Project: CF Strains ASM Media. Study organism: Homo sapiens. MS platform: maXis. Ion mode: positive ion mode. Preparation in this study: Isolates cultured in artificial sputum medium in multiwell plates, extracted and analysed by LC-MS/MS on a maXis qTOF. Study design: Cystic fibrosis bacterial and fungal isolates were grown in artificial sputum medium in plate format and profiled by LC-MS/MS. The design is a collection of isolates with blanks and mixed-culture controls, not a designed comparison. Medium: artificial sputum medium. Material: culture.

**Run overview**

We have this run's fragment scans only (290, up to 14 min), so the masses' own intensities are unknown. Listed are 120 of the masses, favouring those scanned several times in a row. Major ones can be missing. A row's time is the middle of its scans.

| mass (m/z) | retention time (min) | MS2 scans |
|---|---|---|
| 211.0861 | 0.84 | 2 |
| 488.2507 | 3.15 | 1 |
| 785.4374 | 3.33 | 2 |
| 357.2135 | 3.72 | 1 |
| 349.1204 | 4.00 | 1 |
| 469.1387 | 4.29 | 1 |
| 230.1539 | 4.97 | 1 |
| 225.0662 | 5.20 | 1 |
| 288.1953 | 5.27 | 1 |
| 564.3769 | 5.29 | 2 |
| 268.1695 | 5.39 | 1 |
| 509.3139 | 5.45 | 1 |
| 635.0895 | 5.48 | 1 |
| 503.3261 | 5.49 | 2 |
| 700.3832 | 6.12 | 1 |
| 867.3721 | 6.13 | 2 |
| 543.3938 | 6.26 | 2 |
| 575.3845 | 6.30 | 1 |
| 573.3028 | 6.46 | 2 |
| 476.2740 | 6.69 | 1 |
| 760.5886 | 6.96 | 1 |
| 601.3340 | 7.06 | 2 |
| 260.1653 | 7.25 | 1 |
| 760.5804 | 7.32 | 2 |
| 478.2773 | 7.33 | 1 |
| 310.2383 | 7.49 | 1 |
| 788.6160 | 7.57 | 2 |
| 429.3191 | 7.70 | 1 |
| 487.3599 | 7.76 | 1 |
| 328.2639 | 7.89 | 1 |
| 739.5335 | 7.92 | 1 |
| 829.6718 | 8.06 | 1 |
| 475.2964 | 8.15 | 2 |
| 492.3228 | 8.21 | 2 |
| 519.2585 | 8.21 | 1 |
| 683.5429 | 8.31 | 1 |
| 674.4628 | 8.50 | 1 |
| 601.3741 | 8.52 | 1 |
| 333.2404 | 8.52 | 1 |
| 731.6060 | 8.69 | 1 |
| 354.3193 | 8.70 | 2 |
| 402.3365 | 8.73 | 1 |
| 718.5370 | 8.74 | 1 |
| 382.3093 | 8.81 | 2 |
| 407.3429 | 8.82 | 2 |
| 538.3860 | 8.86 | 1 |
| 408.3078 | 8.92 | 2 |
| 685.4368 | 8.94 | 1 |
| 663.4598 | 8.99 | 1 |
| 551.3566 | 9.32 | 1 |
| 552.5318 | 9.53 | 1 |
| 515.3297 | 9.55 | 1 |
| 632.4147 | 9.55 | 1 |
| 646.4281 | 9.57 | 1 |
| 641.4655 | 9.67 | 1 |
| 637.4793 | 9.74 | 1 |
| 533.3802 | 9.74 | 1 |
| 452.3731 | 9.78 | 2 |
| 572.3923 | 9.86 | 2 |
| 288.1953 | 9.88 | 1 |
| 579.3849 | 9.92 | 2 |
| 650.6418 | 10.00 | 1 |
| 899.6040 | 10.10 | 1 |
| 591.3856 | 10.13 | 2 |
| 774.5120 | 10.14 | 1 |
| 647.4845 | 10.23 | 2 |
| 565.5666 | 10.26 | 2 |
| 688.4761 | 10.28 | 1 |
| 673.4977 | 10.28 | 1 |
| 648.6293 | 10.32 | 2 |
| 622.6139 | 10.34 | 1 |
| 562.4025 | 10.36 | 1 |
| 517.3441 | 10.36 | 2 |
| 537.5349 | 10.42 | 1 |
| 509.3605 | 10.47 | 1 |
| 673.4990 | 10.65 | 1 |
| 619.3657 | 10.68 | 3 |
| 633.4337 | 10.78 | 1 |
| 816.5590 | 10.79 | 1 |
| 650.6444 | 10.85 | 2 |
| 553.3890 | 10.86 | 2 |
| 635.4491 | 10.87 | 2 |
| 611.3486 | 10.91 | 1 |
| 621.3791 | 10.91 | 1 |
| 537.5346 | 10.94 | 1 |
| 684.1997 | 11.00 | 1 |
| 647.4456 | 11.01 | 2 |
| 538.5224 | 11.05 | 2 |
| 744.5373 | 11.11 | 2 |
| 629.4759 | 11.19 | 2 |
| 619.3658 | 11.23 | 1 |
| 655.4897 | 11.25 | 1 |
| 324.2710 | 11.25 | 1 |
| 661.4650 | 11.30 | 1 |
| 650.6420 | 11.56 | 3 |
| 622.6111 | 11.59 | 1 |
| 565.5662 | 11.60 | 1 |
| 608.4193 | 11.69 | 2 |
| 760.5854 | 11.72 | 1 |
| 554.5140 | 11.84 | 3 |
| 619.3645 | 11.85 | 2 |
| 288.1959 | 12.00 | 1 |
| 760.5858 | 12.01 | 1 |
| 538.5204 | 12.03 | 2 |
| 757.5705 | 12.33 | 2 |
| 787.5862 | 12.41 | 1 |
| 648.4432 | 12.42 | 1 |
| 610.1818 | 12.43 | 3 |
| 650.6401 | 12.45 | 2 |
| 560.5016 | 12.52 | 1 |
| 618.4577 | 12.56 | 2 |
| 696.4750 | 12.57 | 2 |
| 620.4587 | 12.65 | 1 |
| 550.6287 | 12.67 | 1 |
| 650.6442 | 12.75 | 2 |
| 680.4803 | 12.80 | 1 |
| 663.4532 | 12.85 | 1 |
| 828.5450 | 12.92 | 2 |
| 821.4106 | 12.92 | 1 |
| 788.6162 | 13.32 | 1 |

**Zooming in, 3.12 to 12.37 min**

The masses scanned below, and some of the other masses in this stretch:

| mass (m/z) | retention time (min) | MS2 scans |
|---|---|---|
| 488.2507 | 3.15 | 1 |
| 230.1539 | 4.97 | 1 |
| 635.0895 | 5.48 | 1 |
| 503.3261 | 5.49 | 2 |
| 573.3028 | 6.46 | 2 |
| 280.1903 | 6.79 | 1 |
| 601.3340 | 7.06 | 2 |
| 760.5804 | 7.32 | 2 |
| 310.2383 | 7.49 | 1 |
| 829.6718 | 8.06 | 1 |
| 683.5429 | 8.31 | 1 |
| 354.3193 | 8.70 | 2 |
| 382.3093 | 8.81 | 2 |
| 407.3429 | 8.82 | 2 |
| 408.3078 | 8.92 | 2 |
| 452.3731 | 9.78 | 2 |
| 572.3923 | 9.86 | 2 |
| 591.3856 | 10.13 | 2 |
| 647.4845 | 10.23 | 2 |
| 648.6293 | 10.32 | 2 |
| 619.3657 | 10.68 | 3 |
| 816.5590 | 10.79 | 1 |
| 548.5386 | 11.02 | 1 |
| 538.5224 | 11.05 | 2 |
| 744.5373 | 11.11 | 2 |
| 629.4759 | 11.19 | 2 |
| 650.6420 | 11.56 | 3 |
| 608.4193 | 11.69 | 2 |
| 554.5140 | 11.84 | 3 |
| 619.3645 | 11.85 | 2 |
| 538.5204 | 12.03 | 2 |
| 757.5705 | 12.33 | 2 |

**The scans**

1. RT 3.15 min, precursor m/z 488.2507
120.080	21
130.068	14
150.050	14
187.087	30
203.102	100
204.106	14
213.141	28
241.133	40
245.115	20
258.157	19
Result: Formula: undetermined. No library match.

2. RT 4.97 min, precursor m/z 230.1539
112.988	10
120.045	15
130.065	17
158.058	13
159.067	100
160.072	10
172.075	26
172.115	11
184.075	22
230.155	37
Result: C15H20NO+; most likely C15H19NO as [M+H]+. No structure assigned. (p = 0.98). Likely class: Quinolines and derivatives.
Ranked candidates for C15H19NO [M+H]+:
  2-hexyl-1H-quinolin-4-one, CCCCCCc1cc(=O)c2ccccc2[nH]1 (in silico): 11%
  2-(2,3-dimethylbutyl)quinoline-4-one, CC(C)C(C)Cc1cc(=O)c2ccccc2[nH]1: 4%
  other: 85%
Assigned peaks:
  230.155 precursor
  172.075 C11H10NO+ (loss of C4H10)
  130.065 C9H8N+
  120.045 C7H6NO+

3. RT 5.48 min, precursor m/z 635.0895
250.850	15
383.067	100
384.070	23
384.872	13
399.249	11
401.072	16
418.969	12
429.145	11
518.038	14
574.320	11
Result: Formula: undetermined. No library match.

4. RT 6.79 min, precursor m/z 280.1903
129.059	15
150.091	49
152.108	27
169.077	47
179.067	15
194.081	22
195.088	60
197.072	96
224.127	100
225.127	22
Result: The ion is C16H26NO3+. Much of the strong signal is not assigned to this ion.

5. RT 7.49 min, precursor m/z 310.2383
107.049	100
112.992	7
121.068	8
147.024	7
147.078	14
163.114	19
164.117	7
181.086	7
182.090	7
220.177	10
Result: Best ion formula, uncertain: C18H32NO3+. (p = 0.84).
Assigned peaks:
  181.086 C10H13O3+
  107.049 C7H7O+

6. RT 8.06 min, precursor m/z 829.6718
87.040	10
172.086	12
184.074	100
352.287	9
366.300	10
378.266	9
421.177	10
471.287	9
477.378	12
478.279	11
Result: Best ion formula, uncertain: C47H94N2O7P+.
Assigned peaks:
  378.266 C22H36NO4+
  366.300 C22H40NO3+

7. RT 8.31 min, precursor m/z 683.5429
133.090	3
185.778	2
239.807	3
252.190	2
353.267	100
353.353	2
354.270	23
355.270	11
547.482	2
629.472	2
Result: The ion is C38H76NaO8+. (p = 0.92)

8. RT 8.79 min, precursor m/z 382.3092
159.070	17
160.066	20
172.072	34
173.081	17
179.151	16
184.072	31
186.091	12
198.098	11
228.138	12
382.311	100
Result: Formula: undetermined. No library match.

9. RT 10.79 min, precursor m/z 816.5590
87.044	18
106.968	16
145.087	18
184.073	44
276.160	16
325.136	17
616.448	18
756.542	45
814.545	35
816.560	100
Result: Precursor ion composition C47H79NO8P+; no structure assigned.
Assigned peaks:
  816.560 precursor
  616.448 C37H63NO4P+
  276.160 C16H22NO3+
  184.073 C5H15NO4P+
  87.044 C4H7O2+

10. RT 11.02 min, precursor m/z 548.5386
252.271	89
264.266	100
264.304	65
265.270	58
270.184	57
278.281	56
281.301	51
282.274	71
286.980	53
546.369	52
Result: Fragments are those of a ceramide. Mass fits Cer 36:1;O2, C36H71NO3, as [M+H-H2O]+.

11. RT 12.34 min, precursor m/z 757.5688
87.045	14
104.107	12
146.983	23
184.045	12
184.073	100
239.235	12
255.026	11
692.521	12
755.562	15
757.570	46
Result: By mass alone: 104.107 C5H14NO+, 87.045 C4H7O2+. Formula: undetermined. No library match.

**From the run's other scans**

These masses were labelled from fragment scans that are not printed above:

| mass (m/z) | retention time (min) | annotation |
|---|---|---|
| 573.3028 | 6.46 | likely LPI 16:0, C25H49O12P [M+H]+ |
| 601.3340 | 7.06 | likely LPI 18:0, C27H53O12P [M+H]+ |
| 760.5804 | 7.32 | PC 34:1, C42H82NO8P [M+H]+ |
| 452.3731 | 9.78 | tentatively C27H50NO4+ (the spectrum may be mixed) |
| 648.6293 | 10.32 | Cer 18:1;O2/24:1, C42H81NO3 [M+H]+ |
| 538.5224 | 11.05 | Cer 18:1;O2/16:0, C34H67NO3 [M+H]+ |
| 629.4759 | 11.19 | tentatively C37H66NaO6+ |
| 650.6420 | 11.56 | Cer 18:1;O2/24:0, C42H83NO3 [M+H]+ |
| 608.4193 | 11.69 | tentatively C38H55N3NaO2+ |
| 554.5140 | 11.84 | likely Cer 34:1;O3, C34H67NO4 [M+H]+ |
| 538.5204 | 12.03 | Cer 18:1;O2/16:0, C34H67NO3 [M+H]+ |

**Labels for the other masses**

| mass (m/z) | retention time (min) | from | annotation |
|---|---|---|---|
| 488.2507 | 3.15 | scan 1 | unknown |
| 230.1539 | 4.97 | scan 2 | probably C15H19NO [M+H]+ |
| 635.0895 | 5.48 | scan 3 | unknown |
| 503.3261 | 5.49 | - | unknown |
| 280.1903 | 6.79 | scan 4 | probably C16H26NO3+ (the spectrum may be mixed) |
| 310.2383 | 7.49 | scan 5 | tentatively C18H32NO3+ |
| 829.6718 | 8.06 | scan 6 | tentatively C47H94N2O7P+ |
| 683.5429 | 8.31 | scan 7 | C38H76NaO8+ |
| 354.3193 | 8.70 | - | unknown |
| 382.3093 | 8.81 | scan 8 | unknown |
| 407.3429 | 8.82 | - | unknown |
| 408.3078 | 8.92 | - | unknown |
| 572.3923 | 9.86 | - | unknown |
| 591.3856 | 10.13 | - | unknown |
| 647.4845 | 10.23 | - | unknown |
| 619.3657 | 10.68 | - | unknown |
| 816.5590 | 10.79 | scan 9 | C47H79NO8P+ |
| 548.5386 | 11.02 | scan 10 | Cer 36:1;O2, C36H71NO3 [M+H-H2O]+ |
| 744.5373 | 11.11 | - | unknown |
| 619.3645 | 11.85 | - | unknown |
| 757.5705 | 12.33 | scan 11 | unknown |